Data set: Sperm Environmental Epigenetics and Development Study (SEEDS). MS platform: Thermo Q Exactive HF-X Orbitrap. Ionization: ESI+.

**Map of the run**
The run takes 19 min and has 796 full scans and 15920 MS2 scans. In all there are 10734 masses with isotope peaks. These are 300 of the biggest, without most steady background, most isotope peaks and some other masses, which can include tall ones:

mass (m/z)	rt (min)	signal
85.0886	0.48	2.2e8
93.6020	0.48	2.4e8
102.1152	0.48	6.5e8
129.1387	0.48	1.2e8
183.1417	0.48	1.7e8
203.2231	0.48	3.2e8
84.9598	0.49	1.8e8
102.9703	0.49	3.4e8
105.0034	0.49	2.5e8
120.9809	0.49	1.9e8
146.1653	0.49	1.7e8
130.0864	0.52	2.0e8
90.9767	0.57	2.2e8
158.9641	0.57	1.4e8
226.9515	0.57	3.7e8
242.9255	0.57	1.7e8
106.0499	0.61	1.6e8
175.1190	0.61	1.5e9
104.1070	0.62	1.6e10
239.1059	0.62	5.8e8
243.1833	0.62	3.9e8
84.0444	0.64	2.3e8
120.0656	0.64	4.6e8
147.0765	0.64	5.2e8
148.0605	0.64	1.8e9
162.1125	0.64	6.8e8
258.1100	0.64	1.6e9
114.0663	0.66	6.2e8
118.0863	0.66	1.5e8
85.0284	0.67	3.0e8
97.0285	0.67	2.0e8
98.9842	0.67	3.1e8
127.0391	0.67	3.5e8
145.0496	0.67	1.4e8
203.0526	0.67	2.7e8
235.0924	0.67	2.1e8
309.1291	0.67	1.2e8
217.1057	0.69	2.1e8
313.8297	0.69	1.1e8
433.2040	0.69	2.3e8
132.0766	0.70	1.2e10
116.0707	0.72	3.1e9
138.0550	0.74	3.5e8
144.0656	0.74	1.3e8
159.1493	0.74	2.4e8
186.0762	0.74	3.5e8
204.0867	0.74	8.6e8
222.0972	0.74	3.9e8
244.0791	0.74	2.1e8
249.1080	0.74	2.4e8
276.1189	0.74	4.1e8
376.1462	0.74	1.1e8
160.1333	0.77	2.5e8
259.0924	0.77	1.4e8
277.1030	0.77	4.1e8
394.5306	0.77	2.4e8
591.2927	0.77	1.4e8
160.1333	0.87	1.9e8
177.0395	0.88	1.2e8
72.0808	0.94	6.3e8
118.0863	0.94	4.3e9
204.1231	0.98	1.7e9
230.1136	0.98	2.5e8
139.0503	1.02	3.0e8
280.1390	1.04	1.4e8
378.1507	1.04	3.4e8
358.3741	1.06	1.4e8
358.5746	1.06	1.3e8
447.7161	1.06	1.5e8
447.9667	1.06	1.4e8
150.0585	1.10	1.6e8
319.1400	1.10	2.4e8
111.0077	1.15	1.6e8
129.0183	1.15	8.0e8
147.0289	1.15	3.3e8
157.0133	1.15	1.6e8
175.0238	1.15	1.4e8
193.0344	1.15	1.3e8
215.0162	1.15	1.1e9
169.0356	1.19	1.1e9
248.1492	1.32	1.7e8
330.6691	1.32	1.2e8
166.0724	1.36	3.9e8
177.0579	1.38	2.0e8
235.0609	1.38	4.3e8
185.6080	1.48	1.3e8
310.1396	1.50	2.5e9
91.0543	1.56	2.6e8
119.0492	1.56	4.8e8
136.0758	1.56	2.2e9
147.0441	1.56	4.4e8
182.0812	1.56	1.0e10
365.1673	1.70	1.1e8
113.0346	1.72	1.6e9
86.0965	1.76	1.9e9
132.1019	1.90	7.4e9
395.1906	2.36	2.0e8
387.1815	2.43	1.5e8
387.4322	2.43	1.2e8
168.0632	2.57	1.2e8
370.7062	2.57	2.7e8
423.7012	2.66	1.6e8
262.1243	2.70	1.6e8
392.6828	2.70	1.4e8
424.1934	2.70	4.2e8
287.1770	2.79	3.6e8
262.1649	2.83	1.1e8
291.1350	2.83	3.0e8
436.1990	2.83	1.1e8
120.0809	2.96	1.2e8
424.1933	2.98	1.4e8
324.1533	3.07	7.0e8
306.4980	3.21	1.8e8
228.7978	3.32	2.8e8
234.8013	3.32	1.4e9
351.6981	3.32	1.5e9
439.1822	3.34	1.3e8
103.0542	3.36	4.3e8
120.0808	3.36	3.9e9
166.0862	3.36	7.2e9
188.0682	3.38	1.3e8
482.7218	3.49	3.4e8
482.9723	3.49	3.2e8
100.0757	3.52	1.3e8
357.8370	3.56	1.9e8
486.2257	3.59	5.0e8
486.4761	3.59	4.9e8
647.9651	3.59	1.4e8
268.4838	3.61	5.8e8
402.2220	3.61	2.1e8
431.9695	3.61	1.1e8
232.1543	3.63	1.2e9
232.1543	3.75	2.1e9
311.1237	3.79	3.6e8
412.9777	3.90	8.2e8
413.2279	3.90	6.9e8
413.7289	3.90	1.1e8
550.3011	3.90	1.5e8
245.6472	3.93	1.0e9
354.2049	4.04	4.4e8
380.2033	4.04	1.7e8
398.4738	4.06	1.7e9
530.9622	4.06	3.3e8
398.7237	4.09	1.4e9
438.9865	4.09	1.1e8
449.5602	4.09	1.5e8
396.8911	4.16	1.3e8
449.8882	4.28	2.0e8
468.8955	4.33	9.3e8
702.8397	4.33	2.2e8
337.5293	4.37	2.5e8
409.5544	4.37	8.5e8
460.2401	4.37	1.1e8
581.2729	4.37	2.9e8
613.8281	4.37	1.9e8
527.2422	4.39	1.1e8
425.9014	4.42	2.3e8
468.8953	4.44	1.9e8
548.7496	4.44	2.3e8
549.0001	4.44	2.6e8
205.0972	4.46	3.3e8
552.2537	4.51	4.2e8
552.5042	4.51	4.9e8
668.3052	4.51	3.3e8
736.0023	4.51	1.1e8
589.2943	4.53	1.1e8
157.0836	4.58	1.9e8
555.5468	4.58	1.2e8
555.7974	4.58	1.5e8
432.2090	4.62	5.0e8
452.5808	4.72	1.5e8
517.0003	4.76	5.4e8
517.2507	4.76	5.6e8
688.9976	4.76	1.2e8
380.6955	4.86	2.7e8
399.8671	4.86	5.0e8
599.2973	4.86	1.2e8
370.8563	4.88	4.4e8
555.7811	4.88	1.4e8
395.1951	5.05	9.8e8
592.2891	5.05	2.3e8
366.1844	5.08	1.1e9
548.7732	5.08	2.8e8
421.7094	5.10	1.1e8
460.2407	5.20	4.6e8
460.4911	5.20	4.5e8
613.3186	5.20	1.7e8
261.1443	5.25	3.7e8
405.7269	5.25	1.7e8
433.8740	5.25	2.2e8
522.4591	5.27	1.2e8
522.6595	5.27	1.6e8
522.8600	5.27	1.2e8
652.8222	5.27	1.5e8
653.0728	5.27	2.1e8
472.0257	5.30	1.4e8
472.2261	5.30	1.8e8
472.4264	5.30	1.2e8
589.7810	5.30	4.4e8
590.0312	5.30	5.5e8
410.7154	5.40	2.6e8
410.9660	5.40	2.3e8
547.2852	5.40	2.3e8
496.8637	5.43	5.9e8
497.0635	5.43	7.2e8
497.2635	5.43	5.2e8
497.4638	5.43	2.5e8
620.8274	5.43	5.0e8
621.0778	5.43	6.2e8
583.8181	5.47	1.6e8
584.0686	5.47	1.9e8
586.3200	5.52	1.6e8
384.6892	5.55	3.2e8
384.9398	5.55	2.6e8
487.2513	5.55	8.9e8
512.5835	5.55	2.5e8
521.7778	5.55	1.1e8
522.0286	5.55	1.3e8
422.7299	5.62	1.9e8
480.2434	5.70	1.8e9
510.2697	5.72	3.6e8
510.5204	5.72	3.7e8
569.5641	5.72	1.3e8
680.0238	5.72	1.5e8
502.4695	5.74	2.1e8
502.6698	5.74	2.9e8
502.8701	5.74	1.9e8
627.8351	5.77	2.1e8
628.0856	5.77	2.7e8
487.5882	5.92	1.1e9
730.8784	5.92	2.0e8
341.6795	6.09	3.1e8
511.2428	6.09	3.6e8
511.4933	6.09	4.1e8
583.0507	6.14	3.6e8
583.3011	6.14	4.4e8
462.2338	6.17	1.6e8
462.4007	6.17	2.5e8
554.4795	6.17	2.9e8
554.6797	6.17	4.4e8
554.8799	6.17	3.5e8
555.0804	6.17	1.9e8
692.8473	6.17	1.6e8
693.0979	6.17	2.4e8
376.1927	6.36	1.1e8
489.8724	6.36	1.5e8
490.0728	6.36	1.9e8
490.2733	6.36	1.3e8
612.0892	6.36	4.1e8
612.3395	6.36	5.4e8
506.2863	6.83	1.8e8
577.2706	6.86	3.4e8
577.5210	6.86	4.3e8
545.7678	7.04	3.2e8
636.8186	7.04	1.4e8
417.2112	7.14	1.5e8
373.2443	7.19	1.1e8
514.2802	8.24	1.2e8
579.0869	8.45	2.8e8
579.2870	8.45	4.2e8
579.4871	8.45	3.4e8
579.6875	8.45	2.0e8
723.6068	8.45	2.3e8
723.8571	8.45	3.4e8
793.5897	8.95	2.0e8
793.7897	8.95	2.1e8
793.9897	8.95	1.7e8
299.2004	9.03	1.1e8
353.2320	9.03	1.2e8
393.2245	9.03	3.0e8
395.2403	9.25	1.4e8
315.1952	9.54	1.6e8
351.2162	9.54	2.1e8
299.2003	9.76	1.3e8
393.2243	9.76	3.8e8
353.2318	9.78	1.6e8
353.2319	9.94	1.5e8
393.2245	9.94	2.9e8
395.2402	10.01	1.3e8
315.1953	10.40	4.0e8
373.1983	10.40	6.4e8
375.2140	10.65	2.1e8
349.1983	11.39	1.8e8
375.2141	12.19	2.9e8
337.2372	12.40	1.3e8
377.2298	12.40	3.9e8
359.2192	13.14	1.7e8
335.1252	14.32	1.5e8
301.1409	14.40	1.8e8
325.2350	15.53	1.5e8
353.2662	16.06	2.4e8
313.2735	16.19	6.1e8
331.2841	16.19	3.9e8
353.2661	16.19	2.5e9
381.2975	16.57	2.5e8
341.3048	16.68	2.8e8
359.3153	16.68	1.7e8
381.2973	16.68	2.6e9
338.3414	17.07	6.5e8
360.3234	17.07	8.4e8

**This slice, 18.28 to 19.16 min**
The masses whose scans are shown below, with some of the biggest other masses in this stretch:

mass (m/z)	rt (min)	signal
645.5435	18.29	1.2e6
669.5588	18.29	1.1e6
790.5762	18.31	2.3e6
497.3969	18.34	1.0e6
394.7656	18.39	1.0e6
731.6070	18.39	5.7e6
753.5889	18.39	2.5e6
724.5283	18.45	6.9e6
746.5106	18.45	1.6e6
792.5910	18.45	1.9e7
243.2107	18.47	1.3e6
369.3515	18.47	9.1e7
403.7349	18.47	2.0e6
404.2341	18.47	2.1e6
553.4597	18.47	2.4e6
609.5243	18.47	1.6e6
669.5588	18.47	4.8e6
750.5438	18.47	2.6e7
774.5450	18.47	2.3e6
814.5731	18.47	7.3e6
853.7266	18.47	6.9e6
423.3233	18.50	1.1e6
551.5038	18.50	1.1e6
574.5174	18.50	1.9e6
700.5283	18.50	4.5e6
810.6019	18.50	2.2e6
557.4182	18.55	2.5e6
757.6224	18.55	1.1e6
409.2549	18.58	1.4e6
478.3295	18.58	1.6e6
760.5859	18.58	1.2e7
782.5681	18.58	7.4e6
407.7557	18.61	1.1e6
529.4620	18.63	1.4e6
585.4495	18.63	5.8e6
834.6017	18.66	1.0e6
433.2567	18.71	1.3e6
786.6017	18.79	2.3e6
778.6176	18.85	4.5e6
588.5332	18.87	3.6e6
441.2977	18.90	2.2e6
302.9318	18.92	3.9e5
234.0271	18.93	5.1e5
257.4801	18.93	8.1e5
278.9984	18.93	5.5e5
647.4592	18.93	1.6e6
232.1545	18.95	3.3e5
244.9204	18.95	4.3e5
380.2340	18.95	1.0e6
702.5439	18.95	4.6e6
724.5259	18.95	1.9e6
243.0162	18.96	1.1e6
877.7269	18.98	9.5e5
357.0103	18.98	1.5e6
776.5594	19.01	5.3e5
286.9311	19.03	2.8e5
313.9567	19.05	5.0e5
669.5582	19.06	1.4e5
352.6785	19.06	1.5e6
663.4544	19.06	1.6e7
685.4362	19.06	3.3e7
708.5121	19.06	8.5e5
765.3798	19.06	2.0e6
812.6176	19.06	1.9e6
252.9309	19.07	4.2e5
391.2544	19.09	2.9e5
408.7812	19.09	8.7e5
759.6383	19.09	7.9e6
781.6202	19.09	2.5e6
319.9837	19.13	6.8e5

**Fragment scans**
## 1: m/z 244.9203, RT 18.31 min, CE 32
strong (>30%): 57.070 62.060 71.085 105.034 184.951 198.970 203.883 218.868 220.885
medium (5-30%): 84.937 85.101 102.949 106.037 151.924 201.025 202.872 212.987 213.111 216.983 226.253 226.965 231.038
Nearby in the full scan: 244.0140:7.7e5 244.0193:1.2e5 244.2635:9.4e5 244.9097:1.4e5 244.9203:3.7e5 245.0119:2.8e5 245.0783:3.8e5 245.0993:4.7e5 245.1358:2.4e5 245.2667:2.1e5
Likely inorganic or metal-containing ion. The spectrum may be mixed.

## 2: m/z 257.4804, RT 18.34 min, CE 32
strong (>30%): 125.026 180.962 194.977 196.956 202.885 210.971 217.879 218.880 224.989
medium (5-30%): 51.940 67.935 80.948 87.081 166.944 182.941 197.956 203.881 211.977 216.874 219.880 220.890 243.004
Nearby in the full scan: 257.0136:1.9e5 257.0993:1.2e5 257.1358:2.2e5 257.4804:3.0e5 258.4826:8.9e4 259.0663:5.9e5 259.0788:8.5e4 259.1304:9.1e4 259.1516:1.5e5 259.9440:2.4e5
Likely inorganic or metal-containing ion. The spectrum may be mixed.

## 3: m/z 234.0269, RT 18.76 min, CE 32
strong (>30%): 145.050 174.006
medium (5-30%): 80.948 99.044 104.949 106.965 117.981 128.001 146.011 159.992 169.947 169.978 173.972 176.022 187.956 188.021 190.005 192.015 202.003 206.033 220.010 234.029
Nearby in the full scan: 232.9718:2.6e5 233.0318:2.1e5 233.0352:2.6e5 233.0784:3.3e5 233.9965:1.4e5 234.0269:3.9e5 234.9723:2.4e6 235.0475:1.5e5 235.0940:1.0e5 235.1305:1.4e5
Neutral losses: CO to 206.033, CH2O2 to 188.021, C2H4O2 to 174.006. By mass alone: 145.050 C6H9O4+, 99.044 C5H7O2+. Tentative formulas, best first: C6H9N3O5P+, score 0.08.

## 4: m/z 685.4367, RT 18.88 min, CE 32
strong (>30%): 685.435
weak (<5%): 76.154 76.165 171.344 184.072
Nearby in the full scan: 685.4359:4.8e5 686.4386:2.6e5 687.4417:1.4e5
Composition C42H63NaO4P+; not identified further. Another ion of the same compound would help confirm this.

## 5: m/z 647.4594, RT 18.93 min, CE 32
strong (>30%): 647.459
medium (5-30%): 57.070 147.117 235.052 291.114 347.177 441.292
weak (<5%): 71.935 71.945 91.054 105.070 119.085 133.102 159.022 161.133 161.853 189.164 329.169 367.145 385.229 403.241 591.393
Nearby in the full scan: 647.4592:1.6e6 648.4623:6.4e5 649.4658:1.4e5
[M+H]+ of C42H63O3P; best candidate, uncertain: Irgafos 168, CC(C)(C)c1ccc(OP(Oc2ccc(C(C)(C)C)cc2C(C)(C)C)Oc2ccc(C(C)(C)C)cc2C(C)(C)C)c(C(C)(C)C)c1.
Peak assignments: 647.459 C42H64O3P+ (precursor) | 403.241 C24H36O3P+ | 347.177 C20H28O3P+ | 291.114 C16H20O3P+ | 235.052 C12H12O3P+ | 189.164 C14H21+ | 161.133 C12H17+ | 147.117 C11H15+ | 133.102 C10H13+ | 119.085 C9H11+ | 105.070 C8H9+ | 91.054 C7H7+ | 57.070 C4H9+
Structure candidates for C42H63O3P [M+H]+, most likely first: 61% Irgafos 168, CC(C)(C)c1ccc(OP(Oc2ccc(C(C)(C)C)cc2C(C)(C)C)Oc2ccc(C(C)(C)C)cc2C(C)(C)C)c(C(C)(C)C)c1 | 4% tris(3,5-ditert-butylphenyl) phosphite, CC(C)(C)c1cc(OP(Oc2cc(C(C)(C)C)cc(C(C)(C)C)c2)Oc2cc(C(C)(C)C)cc(C(C)(C)C)c2)cc(C(C)(C)C)c1 | 35% not listed

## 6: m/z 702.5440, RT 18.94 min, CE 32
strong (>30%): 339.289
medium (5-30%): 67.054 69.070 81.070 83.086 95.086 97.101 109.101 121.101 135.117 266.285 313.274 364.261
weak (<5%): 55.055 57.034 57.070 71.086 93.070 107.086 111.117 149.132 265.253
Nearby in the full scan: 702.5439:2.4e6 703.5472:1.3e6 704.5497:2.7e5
Composition C39H77NO7P+; not identified further.
Peak assignments: 364.261 C18H39NO4P+ | 339.289 C21H39O3+ | 313.274 C19H37O3+ | 266.285 C18H36N+ | 135.117 C10H15+ | 121.101 C9H13+ | 109.101 C8H13+ | 97.101 C7H13+ | 95.086 C7H11+ | 93.070 C7H9+ | 83.086 C6H11+ | 81.070 C6H9+ | 69.070 C5H9+ | 67.054 C5H7+ | 57.070 C4H9+ | 55.055 C4H7+

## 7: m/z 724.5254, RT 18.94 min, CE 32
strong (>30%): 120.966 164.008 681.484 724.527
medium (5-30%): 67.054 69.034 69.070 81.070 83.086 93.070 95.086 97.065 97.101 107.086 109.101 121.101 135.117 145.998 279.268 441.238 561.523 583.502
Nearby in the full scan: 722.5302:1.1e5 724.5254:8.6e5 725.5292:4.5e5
Likely formula C39H76NO7P ([M+Na]+, ion C39H76NNaO7P+).
Peak assignments: 724.527 C39H76NNaO7P+ (precursor) | 681.484 C37H71NaO7P+ | 441.238 C21H39NaO6P+ | 279.268 C19H35O+ | 164.008 C2H8NNaO4P+ | 145.998 C2H6NNaO3P+ | 135.117 C10H15+ | 121.101 C9H13+ | 109.101 C8H13+ | 107.086 C8H11+ | 97.101 C7H13+ | 97.065 C6H9O+ | 95.086 C7H11+ | 93.070 C7H9+ | 83.086 C6H11+ | 81.070 C6H9+ | 69.070 C5H9+ | 69.034 C4H5O+ | 67.054 C5H7+

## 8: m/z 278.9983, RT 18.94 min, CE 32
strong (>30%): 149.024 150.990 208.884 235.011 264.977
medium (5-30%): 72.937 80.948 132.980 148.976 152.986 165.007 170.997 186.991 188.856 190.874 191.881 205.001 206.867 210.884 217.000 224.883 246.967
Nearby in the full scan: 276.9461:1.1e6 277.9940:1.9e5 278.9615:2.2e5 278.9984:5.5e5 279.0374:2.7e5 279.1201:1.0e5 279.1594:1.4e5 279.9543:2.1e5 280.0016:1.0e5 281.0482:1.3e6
Likely inorganic or metal-containing ion. The spectrum may be mixed.

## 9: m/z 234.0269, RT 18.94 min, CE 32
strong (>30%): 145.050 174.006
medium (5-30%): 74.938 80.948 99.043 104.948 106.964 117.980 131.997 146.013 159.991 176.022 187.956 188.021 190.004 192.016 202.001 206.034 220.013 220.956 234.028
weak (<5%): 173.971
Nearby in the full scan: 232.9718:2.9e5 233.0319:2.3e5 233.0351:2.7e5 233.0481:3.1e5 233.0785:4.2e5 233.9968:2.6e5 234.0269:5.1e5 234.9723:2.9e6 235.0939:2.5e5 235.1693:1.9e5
Neutral losses: C2H4O2 to 174.006. By mass alone: 145.050 C6H9O4+. The spectrum may be mixed.

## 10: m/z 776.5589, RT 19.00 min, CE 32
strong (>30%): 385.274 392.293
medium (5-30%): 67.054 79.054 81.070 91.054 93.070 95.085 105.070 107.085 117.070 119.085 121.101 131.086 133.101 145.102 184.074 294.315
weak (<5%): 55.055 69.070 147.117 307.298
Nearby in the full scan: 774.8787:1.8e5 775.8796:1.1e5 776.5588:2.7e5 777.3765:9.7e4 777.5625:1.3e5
Composition C45H79NO7P+; not identified further.
Peak assignments: 392.293 C20H43NO4P+ | 385.274 C25H37O3+ | 294.315 C20H40N+ | 184.074 C5H15NO4P+ | 145.102 C11H13+ | 133.101 C10H13+ | 131.086 C10H11+ | 121.101 C9H13+ | 119.085 C9H11+ | 117.070 C9H9+ | 107.085 C8H11+ | 105.070 C8H9+ | 95.085 C7H11+ | 93.070 C7H9+ | 91.054 C7H7+ | 81.070 C6H9+ | 79.054 C6H7+ | 67.054 C5H7+

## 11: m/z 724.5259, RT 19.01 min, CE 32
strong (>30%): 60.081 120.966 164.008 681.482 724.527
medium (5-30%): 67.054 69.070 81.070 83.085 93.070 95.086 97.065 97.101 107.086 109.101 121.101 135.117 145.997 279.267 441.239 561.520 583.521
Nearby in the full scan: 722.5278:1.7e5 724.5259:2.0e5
Likely formula C39H76NO7P ([M+Na]+, ion C39H76NNaO7P+). Likely class: Glycerophospholipids.
Peak assignments: 724.527 C39H76NNaO7P+ (precursor) | 681.482 C37H71NaO7P+ | 441.239 C21H39NaO6P+ | 279.267 C17H36NaO+ | 164.008 C2H8NNaO4P+ | 145.997 C2H6NNaO3P+ | 135.117 C10H15+ | 121.101 C9H13+ | 109.101 C8H13+ | 107.086 C8H11+ | 97.101 C7H13+ | 97.065 C6H9O+ | 95.086 C7H11+ | 93.070 C7H9+ | 83.085 C6H11+ | 81.070 C6H9+ | 69.070 C5H9+ | 67.054 C5H7+ | 60.081 C3H10N+

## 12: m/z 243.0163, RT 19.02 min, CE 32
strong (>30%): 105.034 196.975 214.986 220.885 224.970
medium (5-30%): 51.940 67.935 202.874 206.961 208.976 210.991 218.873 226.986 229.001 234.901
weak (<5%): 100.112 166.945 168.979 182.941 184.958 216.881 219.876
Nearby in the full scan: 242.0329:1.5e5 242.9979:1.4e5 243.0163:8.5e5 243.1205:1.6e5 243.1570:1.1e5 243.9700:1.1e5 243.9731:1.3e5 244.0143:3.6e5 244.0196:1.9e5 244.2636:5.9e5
Likely inorganic or metal-containing ion.

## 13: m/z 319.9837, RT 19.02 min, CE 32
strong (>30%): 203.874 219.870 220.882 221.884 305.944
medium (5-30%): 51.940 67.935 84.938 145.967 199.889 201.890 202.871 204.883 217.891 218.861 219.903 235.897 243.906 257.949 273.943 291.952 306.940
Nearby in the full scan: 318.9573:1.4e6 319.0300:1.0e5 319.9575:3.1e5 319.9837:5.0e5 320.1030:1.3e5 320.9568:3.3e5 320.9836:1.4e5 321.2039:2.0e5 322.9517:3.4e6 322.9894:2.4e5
Likely inorganic or metal-containing ion.

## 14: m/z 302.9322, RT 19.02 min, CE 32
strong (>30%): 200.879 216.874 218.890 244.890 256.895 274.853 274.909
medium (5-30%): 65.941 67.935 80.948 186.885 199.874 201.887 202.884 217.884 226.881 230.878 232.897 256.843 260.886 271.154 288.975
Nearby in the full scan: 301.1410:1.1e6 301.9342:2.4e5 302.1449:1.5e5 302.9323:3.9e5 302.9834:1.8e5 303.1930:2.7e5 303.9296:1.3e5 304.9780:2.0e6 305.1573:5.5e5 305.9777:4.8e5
Likely inorganic or metal-containing ion. The spectrum may be mixed.

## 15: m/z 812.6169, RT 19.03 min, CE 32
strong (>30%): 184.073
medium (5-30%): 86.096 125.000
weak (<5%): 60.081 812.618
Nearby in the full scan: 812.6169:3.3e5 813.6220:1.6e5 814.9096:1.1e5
Lipid PC 38:3 (C46H86NO8P, [M+H]+); chains and positions are not fixed.
Peak assignments: 812.618 C46H87NO8P+ (precursor) | 184.073 C5H15NO4P+ | 125.000 C2H6O4P+ | 86.096 C5H12N+

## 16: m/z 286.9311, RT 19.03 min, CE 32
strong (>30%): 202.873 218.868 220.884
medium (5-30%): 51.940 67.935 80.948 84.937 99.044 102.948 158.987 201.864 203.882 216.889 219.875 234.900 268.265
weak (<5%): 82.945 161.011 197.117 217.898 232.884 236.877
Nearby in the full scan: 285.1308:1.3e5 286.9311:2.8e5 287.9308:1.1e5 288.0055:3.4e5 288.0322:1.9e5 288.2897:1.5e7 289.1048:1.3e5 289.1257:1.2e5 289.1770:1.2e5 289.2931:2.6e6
Likely inorganic or metal-containing ion.

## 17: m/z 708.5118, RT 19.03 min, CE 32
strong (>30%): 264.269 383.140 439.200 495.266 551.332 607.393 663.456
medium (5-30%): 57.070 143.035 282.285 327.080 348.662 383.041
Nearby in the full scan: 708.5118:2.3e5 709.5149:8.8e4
Neutral losses: C2H7N to 663.456. By mass alone: 57.070 C4H9+.

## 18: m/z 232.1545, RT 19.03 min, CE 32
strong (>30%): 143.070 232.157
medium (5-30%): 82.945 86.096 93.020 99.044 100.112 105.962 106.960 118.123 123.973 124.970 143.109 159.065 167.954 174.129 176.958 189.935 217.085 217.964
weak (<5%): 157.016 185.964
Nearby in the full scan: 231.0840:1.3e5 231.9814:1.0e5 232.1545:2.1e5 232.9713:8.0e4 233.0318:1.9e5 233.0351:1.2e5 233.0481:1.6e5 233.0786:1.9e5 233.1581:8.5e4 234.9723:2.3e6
Neutral losses: C5H8O4 to 100.112. By mass alone: 143.070 C7H11O3+, 118.123 C6H16NO+, 100.112 C6H14N+, 99.044 C5H7O2+, 86.096 C5H12N+.

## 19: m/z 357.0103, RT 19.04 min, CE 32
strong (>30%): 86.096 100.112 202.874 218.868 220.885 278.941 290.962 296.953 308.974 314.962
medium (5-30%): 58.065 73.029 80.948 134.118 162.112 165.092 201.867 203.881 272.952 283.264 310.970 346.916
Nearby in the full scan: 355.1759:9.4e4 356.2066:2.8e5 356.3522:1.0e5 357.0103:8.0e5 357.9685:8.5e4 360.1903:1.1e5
Likely inorganic or metal-containing ion.

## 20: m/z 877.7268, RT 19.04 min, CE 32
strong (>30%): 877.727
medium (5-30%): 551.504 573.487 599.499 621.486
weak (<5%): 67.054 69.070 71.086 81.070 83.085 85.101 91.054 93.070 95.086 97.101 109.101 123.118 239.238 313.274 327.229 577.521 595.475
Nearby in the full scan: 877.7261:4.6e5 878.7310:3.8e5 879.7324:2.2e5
Ion formula probably C57H97O6+.
Peak assignments: 877.727 C57H97O6+ (precursor) | 621.486 C41H65O4+ | 577.521 C37H69O4+ | 573.487 C37H65O4+ | 551.504 C35H67O4+ | 313.274 C19H37O3+ | 239.238 C16H31O+ | 123.118 C9H15+ | 109.101 C8H13+ | 97.101 C7H13+ | 95.086 C7H11+ | 93.070 C7H9+ | 91.054 C7H7+ | 85.101 C6H13+ | 83.085 C6H11+ | 81.070 C6H9+ | 71.086 C5H11+ | 69.070 C5H9+ | 67.054 C5H7+

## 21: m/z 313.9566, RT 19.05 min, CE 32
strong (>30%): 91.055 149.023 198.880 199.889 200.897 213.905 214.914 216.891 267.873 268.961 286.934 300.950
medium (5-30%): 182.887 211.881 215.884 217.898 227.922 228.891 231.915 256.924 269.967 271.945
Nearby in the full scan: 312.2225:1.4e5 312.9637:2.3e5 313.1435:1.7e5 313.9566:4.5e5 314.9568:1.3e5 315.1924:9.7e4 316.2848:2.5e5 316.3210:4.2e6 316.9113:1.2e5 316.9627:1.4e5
Likely inorganic or metal-containing ion.

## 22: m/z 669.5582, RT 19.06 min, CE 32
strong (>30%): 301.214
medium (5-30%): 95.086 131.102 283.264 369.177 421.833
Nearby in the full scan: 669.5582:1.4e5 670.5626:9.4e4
Likely formula C45H74O2 ([M+Na]+, ion C45H74NaO2+). A better scan would help confirm this.
Peak assignments: 301.214 C18H30NaO2+ | 283.264 C18H35O2+ | 95.086 C7H11+

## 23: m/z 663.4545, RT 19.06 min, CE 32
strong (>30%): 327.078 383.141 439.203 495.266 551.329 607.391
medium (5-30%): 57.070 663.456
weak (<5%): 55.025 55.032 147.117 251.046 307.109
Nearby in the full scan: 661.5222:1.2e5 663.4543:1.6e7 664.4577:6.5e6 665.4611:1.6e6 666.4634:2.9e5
Composition C42H64O4P+; not identified further.
Peak assignments: 663.456 C42H64O4P+ (precursor) | 607.391 C38H56O4P+ | 551.329 C34H48O4P+ | 495.266 C30H40O4P+ | 439.203 C26H32O4P+ | 383.141 C22H24O4P+ | 327.078 C18H16O4P+ | 57.070 C4H9+

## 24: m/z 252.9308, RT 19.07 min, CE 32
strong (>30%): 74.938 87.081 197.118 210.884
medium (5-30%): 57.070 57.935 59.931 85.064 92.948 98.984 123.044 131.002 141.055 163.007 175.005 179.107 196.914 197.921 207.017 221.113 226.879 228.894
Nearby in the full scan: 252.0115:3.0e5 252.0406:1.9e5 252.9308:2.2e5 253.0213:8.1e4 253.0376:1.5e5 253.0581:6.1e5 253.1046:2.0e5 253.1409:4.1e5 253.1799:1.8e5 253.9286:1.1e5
Neutral losses: C3H6 to 210.884. The spectrum may be mixed.

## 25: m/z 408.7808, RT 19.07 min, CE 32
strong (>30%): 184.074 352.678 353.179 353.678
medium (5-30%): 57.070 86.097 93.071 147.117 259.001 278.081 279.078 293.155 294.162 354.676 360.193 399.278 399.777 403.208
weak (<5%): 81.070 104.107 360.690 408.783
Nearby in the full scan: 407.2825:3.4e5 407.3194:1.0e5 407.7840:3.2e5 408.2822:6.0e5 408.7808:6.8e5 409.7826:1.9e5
By mass alone: 147.117 C11H15+, 86.097 C5H12N+, 57.070 C4H9+.

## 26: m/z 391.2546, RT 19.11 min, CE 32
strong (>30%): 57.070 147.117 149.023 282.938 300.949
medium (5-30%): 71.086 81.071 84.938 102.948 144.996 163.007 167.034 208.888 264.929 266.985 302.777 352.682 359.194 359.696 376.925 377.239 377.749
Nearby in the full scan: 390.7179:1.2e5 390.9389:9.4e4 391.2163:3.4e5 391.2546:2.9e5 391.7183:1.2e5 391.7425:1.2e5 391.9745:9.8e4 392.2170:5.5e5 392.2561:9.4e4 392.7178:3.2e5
By mass alone: 147.117 C11H15+, 71.086 C5H11+, 57.070 C4H9+. The spectrum may be mixed.

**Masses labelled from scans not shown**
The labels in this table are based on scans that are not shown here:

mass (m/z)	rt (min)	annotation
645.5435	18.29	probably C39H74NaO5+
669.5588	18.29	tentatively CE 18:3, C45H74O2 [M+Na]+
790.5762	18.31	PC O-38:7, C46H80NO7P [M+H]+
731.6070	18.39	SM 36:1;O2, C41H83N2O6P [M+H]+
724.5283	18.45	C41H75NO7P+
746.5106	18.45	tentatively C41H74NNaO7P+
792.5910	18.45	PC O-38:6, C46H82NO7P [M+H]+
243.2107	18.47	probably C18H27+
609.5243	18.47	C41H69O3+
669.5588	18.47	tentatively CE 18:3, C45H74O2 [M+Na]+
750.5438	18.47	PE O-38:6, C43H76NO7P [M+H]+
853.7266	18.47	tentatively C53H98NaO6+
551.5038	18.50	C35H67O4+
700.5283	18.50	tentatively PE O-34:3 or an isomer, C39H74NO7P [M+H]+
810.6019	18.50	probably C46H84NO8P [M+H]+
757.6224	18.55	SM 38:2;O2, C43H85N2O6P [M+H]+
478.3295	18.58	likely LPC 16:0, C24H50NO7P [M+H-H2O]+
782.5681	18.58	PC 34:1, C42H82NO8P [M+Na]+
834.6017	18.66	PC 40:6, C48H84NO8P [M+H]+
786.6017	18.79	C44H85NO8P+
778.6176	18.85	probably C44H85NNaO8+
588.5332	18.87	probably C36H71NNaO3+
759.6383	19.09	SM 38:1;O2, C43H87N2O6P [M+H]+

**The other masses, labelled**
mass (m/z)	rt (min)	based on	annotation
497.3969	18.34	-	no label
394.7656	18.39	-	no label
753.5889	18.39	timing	probably [M+Na]+ of the molecule that gives 731.6070 (SM 36:1;O2)
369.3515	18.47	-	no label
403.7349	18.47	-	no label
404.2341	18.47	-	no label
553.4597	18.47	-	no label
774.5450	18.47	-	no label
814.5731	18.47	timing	probably [M+Na]+ of the molecule that gives 792.5910 (PC O-38:6)
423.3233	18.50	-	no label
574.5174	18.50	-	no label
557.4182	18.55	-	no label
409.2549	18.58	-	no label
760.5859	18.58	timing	probably [M+H]+ of the molecule that gives 782.5681 (PC 34:1)
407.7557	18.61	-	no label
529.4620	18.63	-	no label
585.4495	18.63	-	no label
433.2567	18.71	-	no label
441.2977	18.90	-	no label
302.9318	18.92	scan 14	probably an inorganic or metal-containing ion
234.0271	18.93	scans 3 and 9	no label
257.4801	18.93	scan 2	probably an inorganic or metal-containing ion
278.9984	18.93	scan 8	probably an inorganic or metal-containing ion
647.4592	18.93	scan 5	tentatively Irgafos 168, C42H63O3P [M+H]+, usually a lab contaminant
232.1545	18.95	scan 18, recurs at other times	no label (perhaps background, or a peak's tail)
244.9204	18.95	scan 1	probably an inorganic or metal-containing ion
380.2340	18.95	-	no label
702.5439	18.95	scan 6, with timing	probably [M+H]+ of the molecule that gives 724.5259 (C39H76NO7P)
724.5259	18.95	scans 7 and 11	probably C39H76NO7P [M+Na]+
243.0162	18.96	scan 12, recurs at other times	probably an inorganic or metal-containing ion (perhaps background, or a peak's tail)
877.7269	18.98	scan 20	tentatively C57H97O6+
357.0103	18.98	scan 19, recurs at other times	probably an inorganic or metal-containing ion (perhaps background, or a peak's tail)
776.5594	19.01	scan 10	C45H79NO7P+
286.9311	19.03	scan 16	probably an inorganic or metal-containing ion
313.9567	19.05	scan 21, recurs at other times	probably an inorganic or metal-containing ion (perhaps background, or a peak's tail)
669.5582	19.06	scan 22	probably C45H74O2 [M+Na]+
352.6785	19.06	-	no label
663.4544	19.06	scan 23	C42H64O4P+
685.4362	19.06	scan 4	probably C42H63NaO4P+
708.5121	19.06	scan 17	no label
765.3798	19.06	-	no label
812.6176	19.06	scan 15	PC 38:3, C46H86NO8P [M+H]+
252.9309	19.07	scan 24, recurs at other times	no label (perhaps background, or a peak's tail)
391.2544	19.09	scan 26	no label
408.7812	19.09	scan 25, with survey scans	probably an isotope peak of 408.2822
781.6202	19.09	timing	probably [M+Na]+ of the molecule that gives 759.6383 (SM 38:1;O2)
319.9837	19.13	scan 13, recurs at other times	probably an inorganic or metal-containing ion (perhaps background, or a peak's tail)

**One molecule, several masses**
- At 18.39 min, 2 masses probably come from one molecule, SM 36:1;O2 (C41H83N2O6P): 731.6070 [M+H]+ and 753.5889 [M+Na]+.
- At 18.45 min, 2 masses probably come from one molecule, PC O-38:6 (C46H82NO7P): 792.5910 [M+H]+ and 814.5731 [M+Na]+.
- At 18.58 min, 2 masses probably come from one molecule, PC 34:1 (C42H82NO8P): 782.5681 [M+Na]+ and 760.5859 [M+H]+.
- At 18.95 min, 2 masses probably come from one molecule, C39H76NO7P: 724.5259 [M+Na]+ and 702.5439 [M+H]+.
- At 19.09 min, 2 masses probably come from one molecule, SM 38:1;O2 (C43H87N2O6P): 759.6383 [M+H]+ and 781.6202 [M+Na]+.